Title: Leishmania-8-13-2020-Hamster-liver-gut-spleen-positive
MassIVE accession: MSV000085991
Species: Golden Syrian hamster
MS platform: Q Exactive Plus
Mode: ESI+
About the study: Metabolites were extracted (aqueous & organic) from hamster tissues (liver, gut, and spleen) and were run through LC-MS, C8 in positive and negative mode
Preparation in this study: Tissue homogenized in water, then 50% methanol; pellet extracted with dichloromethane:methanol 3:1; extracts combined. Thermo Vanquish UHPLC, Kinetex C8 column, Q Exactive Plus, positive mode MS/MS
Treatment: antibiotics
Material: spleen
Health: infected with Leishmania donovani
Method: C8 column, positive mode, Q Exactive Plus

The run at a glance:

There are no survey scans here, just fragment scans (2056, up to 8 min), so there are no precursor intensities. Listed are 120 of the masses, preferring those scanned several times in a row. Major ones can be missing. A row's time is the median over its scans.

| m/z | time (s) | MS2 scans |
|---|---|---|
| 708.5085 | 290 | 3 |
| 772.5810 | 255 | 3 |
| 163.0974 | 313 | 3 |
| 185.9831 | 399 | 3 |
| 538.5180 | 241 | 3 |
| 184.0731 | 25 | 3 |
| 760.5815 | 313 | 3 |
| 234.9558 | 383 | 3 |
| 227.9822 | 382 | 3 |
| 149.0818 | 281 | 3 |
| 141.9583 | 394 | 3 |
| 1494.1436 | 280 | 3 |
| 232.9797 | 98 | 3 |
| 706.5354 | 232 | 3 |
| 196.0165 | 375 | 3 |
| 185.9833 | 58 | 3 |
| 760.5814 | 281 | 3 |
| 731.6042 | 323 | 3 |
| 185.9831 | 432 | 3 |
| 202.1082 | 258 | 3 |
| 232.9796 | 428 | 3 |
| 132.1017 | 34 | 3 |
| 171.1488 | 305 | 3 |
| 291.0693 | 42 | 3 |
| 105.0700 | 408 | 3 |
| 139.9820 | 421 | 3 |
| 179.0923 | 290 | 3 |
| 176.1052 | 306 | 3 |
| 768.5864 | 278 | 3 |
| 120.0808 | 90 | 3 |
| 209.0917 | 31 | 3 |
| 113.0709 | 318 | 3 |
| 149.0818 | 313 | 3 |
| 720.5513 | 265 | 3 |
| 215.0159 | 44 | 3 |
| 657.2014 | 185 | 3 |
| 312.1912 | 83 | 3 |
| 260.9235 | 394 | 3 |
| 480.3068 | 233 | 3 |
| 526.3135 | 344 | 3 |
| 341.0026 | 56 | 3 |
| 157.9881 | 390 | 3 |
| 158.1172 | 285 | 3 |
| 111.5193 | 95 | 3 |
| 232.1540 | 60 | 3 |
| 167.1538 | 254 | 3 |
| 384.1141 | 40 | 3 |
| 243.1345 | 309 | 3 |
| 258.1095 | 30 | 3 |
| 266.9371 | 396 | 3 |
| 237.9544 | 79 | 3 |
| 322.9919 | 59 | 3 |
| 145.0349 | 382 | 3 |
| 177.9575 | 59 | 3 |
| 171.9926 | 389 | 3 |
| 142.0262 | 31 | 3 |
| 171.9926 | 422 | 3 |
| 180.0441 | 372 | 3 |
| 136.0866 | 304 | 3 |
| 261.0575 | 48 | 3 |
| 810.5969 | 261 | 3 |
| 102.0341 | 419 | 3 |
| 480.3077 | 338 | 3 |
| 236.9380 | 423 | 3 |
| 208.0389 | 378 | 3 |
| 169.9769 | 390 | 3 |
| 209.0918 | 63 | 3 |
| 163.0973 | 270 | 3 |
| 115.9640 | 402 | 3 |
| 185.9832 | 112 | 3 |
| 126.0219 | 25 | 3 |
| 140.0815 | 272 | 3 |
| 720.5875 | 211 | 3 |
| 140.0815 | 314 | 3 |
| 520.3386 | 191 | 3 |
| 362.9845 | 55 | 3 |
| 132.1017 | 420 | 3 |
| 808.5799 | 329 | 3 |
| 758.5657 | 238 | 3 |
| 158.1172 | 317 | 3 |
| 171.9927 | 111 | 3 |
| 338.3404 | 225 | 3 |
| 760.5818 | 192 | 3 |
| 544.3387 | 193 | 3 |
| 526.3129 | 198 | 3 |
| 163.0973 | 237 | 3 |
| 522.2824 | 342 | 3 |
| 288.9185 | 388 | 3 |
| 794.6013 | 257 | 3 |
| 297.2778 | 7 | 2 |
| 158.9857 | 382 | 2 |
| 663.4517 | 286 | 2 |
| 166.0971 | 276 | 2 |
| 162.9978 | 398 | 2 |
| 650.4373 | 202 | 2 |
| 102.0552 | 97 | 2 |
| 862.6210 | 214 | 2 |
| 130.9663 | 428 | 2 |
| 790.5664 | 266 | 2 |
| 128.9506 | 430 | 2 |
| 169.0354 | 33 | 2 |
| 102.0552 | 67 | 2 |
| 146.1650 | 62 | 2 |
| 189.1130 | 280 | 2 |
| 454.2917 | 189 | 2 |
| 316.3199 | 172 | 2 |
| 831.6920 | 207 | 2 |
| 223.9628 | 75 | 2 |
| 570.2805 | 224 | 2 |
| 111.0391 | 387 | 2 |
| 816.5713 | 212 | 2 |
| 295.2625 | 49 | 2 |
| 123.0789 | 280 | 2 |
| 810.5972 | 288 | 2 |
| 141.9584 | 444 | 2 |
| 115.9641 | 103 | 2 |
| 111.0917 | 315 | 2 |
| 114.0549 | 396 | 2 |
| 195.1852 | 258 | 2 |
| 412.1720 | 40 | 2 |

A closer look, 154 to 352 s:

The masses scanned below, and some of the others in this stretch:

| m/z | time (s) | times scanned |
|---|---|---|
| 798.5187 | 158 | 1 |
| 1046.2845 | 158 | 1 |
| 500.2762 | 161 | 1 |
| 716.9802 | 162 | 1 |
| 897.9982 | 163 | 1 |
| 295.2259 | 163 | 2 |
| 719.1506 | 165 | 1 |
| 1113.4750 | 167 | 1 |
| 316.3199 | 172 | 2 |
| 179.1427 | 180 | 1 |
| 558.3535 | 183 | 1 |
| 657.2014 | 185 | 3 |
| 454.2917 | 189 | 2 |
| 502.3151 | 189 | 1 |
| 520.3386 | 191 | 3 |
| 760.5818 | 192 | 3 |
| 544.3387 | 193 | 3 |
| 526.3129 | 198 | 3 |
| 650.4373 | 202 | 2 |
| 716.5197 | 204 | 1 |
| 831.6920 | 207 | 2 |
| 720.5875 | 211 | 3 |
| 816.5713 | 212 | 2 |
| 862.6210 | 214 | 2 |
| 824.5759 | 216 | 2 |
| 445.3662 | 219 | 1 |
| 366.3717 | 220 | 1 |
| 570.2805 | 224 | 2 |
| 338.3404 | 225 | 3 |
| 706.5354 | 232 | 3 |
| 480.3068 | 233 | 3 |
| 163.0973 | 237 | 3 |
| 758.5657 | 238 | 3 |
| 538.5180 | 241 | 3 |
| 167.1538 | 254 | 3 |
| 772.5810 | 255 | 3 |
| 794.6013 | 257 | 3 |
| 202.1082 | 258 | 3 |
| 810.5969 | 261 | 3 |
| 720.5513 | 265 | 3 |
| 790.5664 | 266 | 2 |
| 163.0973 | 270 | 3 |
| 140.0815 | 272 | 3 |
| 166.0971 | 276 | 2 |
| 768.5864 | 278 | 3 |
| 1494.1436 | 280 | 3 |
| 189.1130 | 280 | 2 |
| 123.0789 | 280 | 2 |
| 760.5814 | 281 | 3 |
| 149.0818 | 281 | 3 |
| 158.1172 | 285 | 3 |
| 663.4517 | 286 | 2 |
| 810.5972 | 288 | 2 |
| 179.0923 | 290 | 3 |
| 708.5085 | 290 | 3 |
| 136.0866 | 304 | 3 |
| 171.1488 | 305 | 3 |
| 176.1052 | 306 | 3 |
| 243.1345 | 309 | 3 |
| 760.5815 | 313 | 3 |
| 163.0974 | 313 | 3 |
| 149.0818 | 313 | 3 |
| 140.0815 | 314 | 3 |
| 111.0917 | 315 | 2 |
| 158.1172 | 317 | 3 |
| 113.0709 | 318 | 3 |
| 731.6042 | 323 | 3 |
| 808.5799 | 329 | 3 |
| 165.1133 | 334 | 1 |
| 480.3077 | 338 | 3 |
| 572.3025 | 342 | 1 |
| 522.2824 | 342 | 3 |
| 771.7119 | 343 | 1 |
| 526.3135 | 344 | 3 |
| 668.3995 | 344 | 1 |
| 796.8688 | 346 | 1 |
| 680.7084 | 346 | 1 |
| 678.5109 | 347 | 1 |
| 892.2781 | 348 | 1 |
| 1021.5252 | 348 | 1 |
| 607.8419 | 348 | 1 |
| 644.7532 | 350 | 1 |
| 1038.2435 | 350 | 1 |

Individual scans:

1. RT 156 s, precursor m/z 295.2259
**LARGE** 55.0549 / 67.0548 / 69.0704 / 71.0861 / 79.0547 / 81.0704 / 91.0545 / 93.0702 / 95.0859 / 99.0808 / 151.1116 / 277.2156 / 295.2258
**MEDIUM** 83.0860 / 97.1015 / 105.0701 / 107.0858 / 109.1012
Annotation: C18H30O3, seen as [M+H]+: FA 18:3;O. (fatty acid).
Peak formulas, by exact mass: 55.0549 = C4H7+; 67.0548 = C5H7+; 69.0704 = C5H9+; 71.0861 = C5H11+; 79.0547 = C6H7+; 81.0704 = C6H9+; 83.0860 = C6H11+; 91.0545 = C7H7+; 93.0702 = C7H9+; 95.0859 = C7H11+; 97.1015 = C7H13+; 99.0808 = C6H11O+; 105.0701 = C8H9+; 107.0858 = C8H11+; 109.1012 = C8H13+; 151.1116 = C10H15O+; 277.2156 = C18H29O2+; 295.2258 = precursor

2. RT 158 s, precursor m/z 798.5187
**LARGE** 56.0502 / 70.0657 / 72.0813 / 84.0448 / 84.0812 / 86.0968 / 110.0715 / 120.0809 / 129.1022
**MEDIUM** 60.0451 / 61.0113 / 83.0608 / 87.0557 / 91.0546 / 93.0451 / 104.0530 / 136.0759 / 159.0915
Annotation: Fragments with one fitting formula: 159.0915 C10H11N2+, 120.0809 C8H10N+, 110.0715 C5H8N3+, 93.0451 C5H5N2+, 91.0546 C7H7+, 87.0557 C3H7N2O+, 86.0968 C5H12N+, 84.0812 C5H10N+, 84.0448 C4H6NO+, 83.0608 C4H7N2+, 72.0813 C4H10N+, 70.0657 C4H8N+, 60.0451 C2H6NO+, 56.0502 C3H6N+.

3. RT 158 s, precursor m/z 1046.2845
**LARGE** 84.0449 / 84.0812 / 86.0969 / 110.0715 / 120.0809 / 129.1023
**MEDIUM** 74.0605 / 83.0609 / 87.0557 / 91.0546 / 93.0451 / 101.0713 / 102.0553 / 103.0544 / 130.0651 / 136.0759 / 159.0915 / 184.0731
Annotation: Fragments with one fitting formula: 159.0915 C10H11N2+, 136.0759 C8H10NO+, 130.0651 C9H8N+, 120.0809 C8H10N+, 110.0715 C5H8N3+, 103.0544 C8H7+, 102.0553 C4H8NO2+, 101.0713 C4H9N2O+, 93.0451 C5H5N2+, 91.0546 C7H7+, 87.0557 C3H7N2O+, 86.0969 C5H12N+, 84.0812 C5H10N+, 84.0449 C4H6NO+, 83.0609 C4H7N2+, 74.0605 C3H8NO+.

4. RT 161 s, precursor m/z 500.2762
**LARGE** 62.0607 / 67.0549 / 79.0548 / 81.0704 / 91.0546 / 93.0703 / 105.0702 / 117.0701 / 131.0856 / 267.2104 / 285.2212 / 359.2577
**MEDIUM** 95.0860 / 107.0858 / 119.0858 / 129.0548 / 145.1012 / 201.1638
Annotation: Level 3: C25H42NO7P | [M+H]+ | LPE 20:5 or isomer. Double-bond position and branching are not determined. Compound class: lysophosphatidylethanolamine.
Peak formulas, by exact mass: 79.0548 = C6H7+; 81.0704 = C6H9+; 91.0546 = C7H7+; 93.0703 = C7H9+; 95.0860 = C7H11+; 107.0858 = C8H11+; 117.0701 = C9H9+; 119.0858 = C9H11+; 129.0548 = C6H9O3+; 131.0856 = C10H11+; 145.1012 = C11H13+; 201.1638 = C15H21+; 267.2104 = C20H27+; 359.2577 = C23H35O3+

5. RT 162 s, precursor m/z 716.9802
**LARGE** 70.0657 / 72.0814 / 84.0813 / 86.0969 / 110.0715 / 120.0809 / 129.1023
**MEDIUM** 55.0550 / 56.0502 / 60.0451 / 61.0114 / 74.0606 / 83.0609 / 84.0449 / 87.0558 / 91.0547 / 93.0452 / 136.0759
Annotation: Fragments with one fitting formula: 136.0759 C8H10NO+, 120.0809 C8H10N+, 110.0715 C5H8N3+, 93.0452 C5H5N2+, 91.0547 C7H7+, 87.0558 C3H7N2O+, 86.0969 C5H12N+, 84.0813 C5H10N+, 84.0449 C4H6NO+, 83.0609 C4H7N2+, 74.0606 C3H8NO+, 72.0814 C4H10N+, 70.0657 C4H8N+, 60.0451 C2H6NO+, 56.0502 C3H6N+, 55.0550 C4H7+.

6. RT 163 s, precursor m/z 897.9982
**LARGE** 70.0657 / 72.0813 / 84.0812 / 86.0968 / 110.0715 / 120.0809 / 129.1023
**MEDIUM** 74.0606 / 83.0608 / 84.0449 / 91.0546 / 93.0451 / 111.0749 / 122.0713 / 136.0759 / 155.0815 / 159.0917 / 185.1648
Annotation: Fragments with one fitting formula: 159.0917 C10H11N2+, 136.0759 C8H10NO+, 122.0713 C6H8N3+, 120.0809 C8H10N+, 110.0715 C5H8N3+, 93.0451 C5H5N2+, 91.0546 C7H7+, 86.0968 C5H12N+, 84.0812 C5H10N+, 84.0449 C4H6NO+, 83.0608 C4H7N2+, 74.0606 C3H8NO+, 72.0813 C4H10N+, 70.0657 C4H8N+.

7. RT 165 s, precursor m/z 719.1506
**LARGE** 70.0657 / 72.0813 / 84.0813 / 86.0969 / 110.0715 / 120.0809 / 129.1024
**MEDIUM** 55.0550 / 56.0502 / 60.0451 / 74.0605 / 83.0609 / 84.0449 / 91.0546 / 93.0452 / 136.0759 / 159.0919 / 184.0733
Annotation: Fragments with one fitting formula: 159.0919 C10H11N2+, 136.0759 C8H10NO+, 120.0809 C8H10N+, 110.0715 C5H8N3+, 93.0452 C5H5N2+, 91.0546 C7H7+, 86.0969 C5H12N+, 84.0813 C5H10N+, 84.0449 C4H6NO+, 83.0609 C4H7N2+, 74.0605 C3H8NO+, 72.0813 C4H10N+, 70.0657 C4H8N+, 60.0451 C2H6NO+, 56.0502 C3H6N+, 55.0550 C4H7+.

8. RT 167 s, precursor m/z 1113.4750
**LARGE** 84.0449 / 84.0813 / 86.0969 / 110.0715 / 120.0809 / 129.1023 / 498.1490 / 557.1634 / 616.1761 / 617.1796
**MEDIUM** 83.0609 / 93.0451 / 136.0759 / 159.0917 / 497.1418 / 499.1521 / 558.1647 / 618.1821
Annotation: Fragments with one fitting formula: 159.0917 C10H11N2+, 136.0759 C8H10NO+, 120.0809 C8H10N+, 110.0715 C5H8N3+, 93.0451 C5H5N2+, 86.0969 C5H12N+, 84.0813 C5H10N+, 84.0449 C4H6NO+, 83.0609 C4H7N2+.

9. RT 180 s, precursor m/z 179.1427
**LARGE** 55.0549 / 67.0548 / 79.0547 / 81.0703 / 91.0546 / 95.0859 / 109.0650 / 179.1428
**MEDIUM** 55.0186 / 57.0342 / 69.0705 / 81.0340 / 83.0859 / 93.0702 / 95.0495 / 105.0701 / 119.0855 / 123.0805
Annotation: Ion formula C12H19O+; adduct and structure open.
Peak formulas, by exact mass: 55.0186 = C3H3O+; 55.0549 = C4H7+; 57.0342 = C3H5O+; 67.0548 = C5H7+; 69.0705 = C5H9+; 79.0547 = C6H7+; 81.0340 = C5H5O+; 81.0703 = C6H9+; 83.0859 = C6H11+; 91.0546 = C7H7+; 93.0702 = C7H9+; 95.0495 = C6H7O+; 95.0859 = C7H11+; 105.0701 = C8H9+; 109.0650 = C7H9O+; 119.0855 = C9H11+; 123.0805 = C8H11O+; 179.1428 = precursor

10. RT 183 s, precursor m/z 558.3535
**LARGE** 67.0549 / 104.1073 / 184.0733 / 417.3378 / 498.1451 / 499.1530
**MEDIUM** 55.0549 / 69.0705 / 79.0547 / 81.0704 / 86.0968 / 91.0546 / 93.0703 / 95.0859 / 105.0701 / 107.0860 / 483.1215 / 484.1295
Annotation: Ion formula C29H53NO7P+; adduct and structure open. Class: Glycerophospholipids.
Peak formulas, by exact mass: 55.0549 = C4H7+; 67.0549 = C5H7+; 69.0705 = C5H9+; 79.0547 = C6H7+; 81.0704 = C6H9+; 86.0968 = C5H12N+; 91.0546 = C7H7+; 93.0703 = C7H9+; 95.0859 = C7H11+; 104.1073 = C5H14NO+; 105.0701 = C8H9+; 107.0860 = C8H11+; 184.0733 = C5H15NO4P+; 417.3378 = C27H45O3+

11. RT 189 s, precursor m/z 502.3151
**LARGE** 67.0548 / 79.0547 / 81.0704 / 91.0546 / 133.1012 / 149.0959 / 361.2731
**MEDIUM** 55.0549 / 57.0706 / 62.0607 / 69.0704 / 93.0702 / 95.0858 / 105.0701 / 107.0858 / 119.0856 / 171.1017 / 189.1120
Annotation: Ion formula C29H44NO6+; adduct and structure open.
Peak formulas, by exact mass: 55.0549 = C4H7+; 57.0706 = C4H9+; 67.0548 = C5H7+; 69.0704 = C5H9+; 79.0547 = C6H7+; 81.0704 = C6H9+; 91.0546 = C7H7+; 93.0702 = C7H9+; 95.0858 = C7H11+; 105.0701 = C8H9+; 107.0858 = C8H11+; 119.0856 = C9H11+; 133.1012 = C10H13+; 149.0959 = C10H13O+; 171.1017 = C9H15O3+; 189.1120 = C9H17O4+; 361.2731 = C23H37O3+

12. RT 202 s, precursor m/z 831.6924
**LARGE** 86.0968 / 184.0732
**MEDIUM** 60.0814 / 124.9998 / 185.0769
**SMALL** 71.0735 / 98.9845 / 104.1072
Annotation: Ion formula C47H96N2O7P+; adduct and structure open. Another ion of the same compound would help confirm this.
Peak formulas, by exact mass: 60.0814 = C3H10N+; 86.0968 = C5H12N+; 124.9998 = C2H6O4P+; 184.0732 = C5H15NO4P+

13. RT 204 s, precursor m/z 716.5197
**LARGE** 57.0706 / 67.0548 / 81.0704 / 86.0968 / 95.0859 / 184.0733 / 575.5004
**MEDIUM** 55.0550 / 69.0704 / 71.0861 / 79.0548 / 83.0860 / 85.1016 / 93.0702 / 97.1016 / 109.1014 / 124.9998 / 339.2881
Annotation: Ion formula C39H75NO8P+; adduct and structure open. Class: Glycerophospholipids.
Peak formulas, by exact mass: 55.0550 = C4H7+; 57.0706 = C4H9+; 67.0548 = C5H7+; 69.0704 = C5H9+; 71.0861 = C5H11+; 79.0548 = C6H7+; 81.0704 = C6H9+; 83.0860 = C6H11+; 85.1016 = C6H13+; 86.0968 = C5H12N+; 93.0702 = C7H9+; 95.0859 = C7H11+; 97.1016 = C7H13+; 109.1014 = C8H13+; 124.9998 = C2H6O4P+; 184.0733 = C5H15NO4P+

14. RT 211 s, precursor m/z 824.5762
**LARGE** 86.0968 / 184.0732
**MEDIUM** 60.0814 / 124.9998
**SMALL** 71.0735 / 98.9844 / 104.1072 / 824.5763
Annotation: Ion formula C44H84NNaO9P+; adduct and structure open. Class: Glycerophospholipids. Another ion of the same compound would help confirm this.
Peak formulas, by exact mass: 60.0814 = C3H10N+; 86.0968 = C5H12N+; 824.5763 = precursor

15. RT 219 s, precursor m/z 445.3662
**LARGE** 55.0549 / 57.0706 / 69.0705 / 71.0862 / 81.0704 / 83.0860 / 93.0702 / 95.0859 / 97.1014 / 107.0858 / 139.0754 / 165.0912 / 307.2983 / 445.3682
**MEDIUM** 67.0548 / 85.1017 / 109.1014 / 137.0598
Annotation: Ion formula C29H49O3+; adduct and structure open.
Peak formulas, by exact mass: 55.0549 = C4H7+; 57.0706 = C4H9+; 67.0548 = C5H7+; 69.0705 = C5H9+; 71.0862 = C5H11+; 81.0704 = C6H9+; 83.0860 = C6H11+; 85.1017 = C6H13+; 93.0702 = C7H9+; 95.0859 = C7H11+; 97.1014 = C7H13+; 107.0858 = C8H11+; 109.1014 = C8H13+; 137.0598 = C8H9O2+; 139.0754 = C8H11O2+; 165.0912 = C10H13O2+; 445.3682 = precursor

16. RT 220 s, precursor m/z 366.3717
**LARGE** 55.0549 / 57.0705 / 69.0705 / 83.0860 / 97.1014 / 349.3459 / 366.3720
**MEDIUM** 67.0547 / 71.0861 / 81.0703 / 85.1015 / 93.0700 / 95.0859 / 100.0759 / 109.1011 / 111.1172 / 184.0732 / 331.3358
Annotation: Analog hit: FA 18:1 amide | [M+H]+ | delta +84.0939 | +C6H12. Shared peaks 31, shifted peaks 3. Formula C24H47NO, [M+H]+. Suggests C6H12 more (longer chain). The link is tentative.
Peak formulas, by exact mass: 55.0549 = C4H7+; 57.0705 = C4H9+; 67.0547 = C5H7+; 69.0705 = C5H9+; 71.0861 = C5H11+; 81.0703 = C6H9+; 83.0860 = C6H11+; 85.1015 = C6H13+; 93.0700 = C7H9+; 95.0859 = C7H11+; 97.1014 = C7H13+; 100.0759 = C5H10NO+; 109.1011 = C8H13+; 111.1172 = C8H15+; 331.3358 = C24H43+; 349.3459 = C24H45O+; 366.3720 = precursor

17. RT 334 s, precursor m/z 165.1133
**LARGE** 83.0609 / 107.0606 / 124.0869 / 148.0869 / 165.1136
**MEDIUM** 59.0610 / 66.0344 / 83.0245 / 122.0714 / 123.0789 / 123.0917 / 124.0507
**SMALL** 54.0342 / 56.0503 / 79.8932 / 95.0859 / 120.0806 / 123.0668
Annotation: Ion formula C8H13N4+; adduct and structure open.
Peak formulas, by exact mass: 59.0610 = C2H7N2+; 66.0344 = C4H4N+; 83.0609 = C4H7N2+; 107.0606 = C6H7N2+; 122.0714 = C6H8N3+; 123.0917 = C7H11N2+; 124.0869 = C6H10N3+; 148.0869 = C8H10N3+; 165.1136 = precursor

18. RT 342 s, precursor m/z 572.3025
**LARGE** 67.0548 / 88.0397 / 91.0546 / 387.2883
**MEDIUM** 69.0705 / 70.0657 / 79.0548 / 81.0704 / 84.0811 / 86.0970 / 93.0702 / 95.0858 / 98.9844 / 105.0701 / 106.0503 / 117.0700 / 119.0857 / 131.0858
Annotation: Fragments with one fitting formula: 131.0858 C10H11+, 119.0857 C9H11+, 117.0700 C9H9+, 106.0503 C3H8NO3+, 105.0701 C8H9+, 95.0858 C7H11+, 93.0702 C7H9+, 91.0546 C7H7+, 88.0397 C3H6NO2+, 86.0970 C5H12N+, 84.0811 C5H10N+, 81.0704 C6H9+, 79.0548 C6H7+, 70.0657 C4H8N+, 69.0705 C5H9+, 67.0548 C5H7+.

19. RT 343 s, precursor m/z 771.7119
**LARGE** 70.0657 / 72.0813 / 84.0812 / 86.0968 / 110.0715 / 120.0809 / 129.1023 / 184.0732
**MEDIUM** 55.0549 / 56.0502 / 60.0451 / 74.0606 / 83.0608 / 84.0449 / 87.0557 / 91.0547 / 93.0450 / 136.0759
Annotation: Fragments with one fitting formula: 136.0759 C8H10NO+, 120.0809 C8H10N+, 110.0715 C5H8N3+, 93.0450 C5H5N2+, 91.0547 C7H7+, 87.0557 C3H7N2O+, 86.0968 C5H12N+, 84.0812 C5H10N+, 84.0449 C4H6NO+, 83.0608 C4H7N2+, 74.0606 C3H8NO+, 72.0813 C4H10N+, 70.0657 C4H8N+, 60.0451 C2H6NO+, 56.0502 C3H6N+, 55.0549 C4H7+.

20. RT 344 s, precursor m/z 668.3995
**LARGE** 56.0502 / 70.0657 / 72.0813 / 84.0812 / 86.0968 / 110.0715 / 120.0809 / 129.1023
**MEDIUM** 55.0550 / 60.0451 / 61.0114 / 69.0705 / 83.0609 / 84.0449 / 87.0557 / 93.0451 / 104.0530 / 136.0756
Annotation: Fragments with one fitting formula: 120.0809 C8H10N+, 110.0715 C5H8N3+, 93.0451 C5H5N2+, 87.0557 C3H7N2O+, 86.0968 C5H12N+, 84.0812 C5H10N+, 84.0449 C4H6NO+, 83.0609 C4H7N2+, 72.0813 C4H10N+, 70.0657 C4H8N+, 69.0705 C5H9+, 60.0451 C2H6NO+, 56.0502 C3H6N+, 55.0550 C4H7+.

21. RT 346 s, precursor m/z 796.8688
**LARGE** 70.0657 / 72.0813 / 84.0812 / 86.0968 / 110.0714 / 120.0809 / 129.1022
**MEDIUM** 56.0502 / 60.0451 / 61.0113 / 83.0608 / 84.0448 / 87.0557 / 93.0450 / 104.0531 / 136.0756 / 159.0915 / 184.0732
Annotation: Fragments with one fitting formula: 159.0915 C10H11N2+, 120.0809 C8H10N+, 110.0714 C5H8N3+, 93.0450 C5H5N2+, 87.0557 C3H7N2O+, 86.0968 C5H12N+, 84.0812 C5H10N+, 84.0448 C4H6NO+, 83.0608 C4H7N2+, 72.0813 C4H10N+, 70.0657 C4H8N+, 60.0451 C2H6NO+, 56.0502 C3H6N+.

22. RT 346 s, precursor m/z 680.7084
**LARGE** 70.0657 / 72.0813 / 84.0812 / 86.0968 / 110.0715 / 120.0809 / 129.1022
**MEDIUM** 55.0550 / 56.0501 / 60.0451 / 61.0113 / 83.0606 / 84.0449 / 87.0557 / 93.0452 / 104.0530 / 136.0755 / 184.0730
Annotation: Fragments with one fitting formula: 120.0809 C8H10N+, 110.0715 C5H8N3+, 93.0452 C5H5N2+, 87.0557 C3H7N2O+, 86.0968 C5H12N+, 84.0812 C5H10N+, 84.0449 C4H6NO+, 83.0606 C4H7N2+, 72.0813 C4H10N+, 70.0657 C4H8N+, 60.0451 C2H6NO+, 56.0501 C3H6N+, 55.0550 C4H7+.

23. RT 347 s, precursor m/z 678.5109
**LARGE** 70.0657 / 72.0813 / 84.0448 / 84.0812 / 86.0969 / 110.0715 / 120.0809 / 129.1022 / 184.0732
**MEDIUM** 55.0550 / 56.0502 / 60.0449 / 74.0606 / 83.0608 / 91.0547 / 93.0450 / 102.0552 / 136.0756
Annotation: Fragments with one fitting formula: 120.0809 C8H10N+, 110.0715 C5H8N3+, 102.0552 C4H8NO2+, 93.0450 C5H5N2+, 91.0547 C7H7+, 86.0969 C5H12N+, 84.0812 C5H10N+, 84.0448 C4H6NO+, 83.0608 C4H7N2+, 74.0606 C3H8NO+, 72.0813 C4H10N+, 70.0657 C4H8N+, 60.0449 C2H6NO+, 56.0502 C3H6N+, 55.0550 C4H7+.

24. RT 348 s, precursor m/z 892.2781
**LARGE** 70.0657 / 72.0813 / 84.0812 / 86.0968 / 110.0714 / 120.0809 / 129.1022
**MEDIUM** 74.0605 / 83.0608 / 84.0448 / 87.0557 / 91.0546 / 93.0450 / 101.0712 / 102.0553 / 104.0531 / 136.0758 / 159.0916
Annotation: Fragments with one fitting formula: 159.0916 C10H11N2+, 120.0809 C8H10N+, 110.0714 C5H8N3+, 102.0553 C4H8NO2+, 101.0712 C4H9N2O+, 93.0450 C5H5N2+, 91.0546 C7H7+, 87.0557 C3H7N2O+, 86.0968 C5H12N+, 84.0812 C5H10N+, 84.0448 C4H6NO+, 83.0608 C4H7N2+, 74.0605 C3H8NO+, 72.0813 C4H10N+, 70.0657 C4H8N+.

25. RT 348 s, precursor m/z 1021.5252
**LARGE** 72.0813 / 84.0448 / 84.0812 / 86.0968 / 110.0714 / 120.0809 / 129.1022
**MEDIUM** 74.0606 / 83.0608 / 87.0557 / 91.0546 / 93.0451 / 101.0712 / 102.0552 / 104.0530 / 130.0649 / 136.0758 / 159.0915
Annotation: Fragments with one fitting formula: 159.0915 C10H11N2+, 130.0649 C9H8N+, 120.0809 C8H10N+, 110.0714 C5H8N3+, 102.0552 C4H8NO2+, 101.0712 C4H9N2O+, 93.0451 C5H5N2+, 91.0546 C7H7+, 87.0557 C3H7N2O+, 86.0968 C5H12N+, 84.0812 C5H10N+, 84.0448 C4H6NO+, 83.0608 C4H7N2+, 74.0606 C3H8NO+, 72.0813 C4H10N+.

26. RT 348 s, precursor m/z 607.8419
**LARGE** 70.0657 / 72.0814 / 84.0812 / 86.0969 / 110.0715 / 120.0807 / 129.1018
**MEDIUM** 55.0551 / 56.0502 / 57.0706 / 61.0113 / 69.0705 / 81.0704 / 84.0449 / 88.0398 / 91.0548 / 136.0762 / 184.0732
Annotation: Fragments with one fitting formula: 136.0762 C8H10NO+, 120.0807 C8H10N+, 110.0715 C5H8N3+, 91.0548 C7H7+, 88.0398 C3H6NO2+, 86.0969 C5H12N+, 84.0812 C5H10N+, 84.0449 C4H6NO+, 81.0704 C6H9+, 72.0814 C4H10N+, 70.0657 C4H8N+, 69.0705 C5H9+, 57.0706 C4H9+, 56.0502 C3H6N+, 55.0551 C4H7+.

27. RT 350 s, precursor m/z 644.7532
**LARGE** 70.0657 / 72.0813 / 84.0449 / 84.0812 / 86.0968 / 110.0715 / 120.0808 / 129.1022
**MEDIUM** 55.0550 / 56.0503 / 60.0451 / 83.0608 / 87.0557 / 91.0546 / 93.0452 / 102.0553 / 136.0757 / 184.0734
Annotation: Fragments with one fitting formula: 120.0808 C8H10N+, 110.0715 C5H8N3+, 102.0553 C4H8NO2+, 93.0452 C5H5N2+, 91.0546 C7H7+, 87.0557 C3H7N2O+, 86.0968 C5H12N+, 84.0812 C5H10N+, 84.0449 C4H6NO+, 83.0608 C4H7N2+, 72.0813 C4H10N+, 70.0657 C4H8N+, 60.0451 C2H6NO+, 56.0503 C3H6N+, 55.0550 C4H7+.

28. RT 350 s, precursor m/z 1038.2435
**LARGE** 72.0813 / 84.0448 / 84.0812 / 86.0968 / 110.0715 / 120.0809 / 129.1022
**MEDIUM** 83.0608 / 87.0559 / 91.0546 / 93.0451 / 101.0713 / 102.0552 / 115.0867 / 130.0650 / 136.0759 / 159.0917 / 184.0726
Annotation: Fragments with one fitting formula: 159.0917 C10H11N2+, 136.0759 C8H10NO+, 130.0650 C9H8N+, 120.0809 C8H10N+, 115.0867 C5H11N2O+, 110.0715 C5H8N3+, 102.0552 C4H8NO2+, 101.0713 C4H9N2O+, 93.0451 C5H5N2+, 91.0546 C7H7+, 87.0559 C3H7N2O+, 86.0968 C5H12N+, 84.0812 C5H10N+, 84.0448 C4H6NO+, 83.0608 C4H7N2+, 72.0813 C4H10N+.

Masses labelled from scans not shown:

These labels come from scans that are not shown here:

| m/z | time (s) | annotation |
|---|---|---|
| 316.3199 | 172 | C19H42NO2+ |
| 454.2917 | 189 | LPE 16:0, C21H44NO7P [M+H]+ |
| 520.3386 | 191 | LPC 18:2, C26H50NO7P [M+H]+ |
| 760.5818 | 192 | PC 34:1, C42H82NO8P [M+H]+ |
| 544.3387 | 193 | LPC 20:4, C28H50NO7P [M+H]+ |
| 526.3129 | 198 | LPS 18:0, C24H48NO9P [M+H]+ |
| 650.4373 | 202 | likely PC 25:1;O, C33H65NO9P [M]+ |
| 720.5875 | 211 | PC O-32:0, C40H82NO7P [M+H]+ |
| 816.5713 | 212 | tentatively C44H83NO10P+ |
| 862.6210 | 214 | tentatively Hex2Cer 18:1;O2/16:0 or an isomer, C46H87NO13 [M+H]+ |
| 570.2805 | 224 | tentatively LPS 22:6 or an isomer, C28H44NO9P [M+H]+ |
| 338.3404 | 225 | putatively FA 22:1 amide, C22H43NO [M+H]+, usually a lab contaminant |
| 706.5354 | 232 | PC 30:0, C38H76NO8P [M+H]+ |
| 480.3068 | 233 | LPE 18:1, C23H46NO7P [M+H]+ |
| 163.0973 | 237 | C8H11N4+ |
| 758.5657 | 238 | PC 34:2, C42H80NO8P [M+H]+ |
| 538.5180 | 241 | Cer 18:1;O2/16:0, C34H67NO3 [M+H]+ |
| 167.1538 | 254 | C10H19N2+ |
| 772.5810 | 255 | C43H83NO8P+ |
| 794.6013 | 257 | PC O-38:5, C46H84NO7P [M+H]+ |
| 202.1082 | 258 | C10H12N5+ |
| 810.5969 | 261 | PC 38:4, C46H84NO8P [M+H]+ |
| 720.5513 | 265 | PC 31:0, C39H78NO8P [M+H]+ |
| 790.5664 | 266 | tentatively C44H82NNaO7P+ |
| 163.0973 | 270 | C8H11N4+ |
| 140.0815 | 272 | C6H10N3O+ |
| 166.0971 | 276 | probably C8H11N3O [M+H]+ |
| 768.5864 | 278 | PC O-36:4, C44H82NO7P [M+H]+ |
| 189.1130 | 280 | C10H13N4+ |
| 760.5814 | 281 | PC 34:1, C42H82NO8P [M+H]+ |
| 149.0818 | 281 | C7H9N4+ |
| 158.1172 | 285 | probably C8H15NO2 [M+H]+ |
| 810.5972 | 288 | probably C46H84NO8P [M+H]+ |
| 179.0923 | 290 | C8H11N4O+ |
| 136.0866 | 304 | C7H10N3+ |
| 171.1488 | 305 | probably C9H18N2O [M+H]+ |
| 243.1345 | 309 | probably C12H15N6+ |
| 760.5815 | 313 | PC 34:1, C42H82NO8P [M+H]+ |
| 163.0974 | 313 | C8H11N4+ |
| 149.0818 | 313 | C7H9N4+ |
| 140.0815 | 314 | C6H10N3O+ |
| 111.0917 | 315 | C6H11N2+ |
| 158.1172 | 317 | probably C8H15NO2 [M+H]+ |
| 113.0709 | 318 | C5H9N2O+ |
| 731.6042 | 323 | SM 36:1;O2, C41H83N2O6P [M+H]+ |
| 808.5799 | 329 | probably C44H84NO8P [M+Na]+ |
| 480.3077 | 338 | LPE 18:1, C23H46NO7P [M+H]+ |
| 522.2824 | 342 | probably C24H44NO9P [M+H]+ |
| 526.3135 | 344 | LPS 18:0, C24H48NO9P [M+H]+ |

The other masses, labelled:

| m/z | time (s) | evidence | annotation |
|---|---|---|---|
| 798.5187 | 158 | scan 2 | unlabelled |
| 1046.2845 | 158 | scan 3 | unlabelled |
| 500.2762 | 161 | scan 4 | tentatively LPE 20:5 or an isomer, C25H42NO7P [M+H]+ |
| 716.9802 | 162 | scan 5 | unlabelled |
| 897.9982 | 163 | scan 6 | unlabelled |
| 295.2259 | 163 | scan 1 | putatively FA 18:3;O, C18H30O3 [M+H]+ |
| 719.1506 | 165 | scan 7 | unlabelled |
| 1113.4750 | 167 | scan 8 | unlabelled |
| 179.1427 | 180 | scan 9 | C12H19O+ |
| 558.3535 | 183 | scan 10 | C29H53NO7P+ |
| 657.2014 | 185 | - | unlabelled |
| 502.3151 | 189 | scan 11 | C29H44NO6+ |
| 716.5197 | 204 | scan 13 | C39H75NO8P+ |
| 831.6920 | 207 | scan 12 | probably C47H96N2O7P+ |
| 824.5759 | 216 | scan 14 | probably C44H84NNaO9P+ |
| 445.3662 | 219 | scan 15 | C29H49O3+ |
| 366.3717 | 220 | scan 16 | probably C24H47NO [M+H]+ |
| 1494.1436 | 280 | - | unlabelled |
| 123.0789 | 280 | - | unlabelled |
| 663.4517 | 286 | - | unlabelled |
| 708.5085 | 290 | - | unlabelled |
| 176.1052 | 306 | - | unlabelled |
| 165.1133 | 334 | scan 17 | C8H13N4+ |
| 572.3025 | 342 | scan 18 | unlabelled |
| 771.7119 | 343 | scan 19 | unlabelled |
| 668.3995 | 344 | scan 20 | unlabelled |
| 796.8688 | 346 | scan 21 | unlabelled |
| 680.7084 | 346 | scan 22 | unlabelled |
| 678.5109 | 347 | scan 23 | unlabelled |
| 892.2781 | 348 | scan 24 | unlabelled |
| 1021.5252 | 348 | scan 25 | unlabelled |
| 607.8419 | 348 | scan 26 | unlabelled |
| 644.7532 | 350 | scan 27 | unlabelled |
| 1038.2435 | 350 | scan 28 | unlabelled |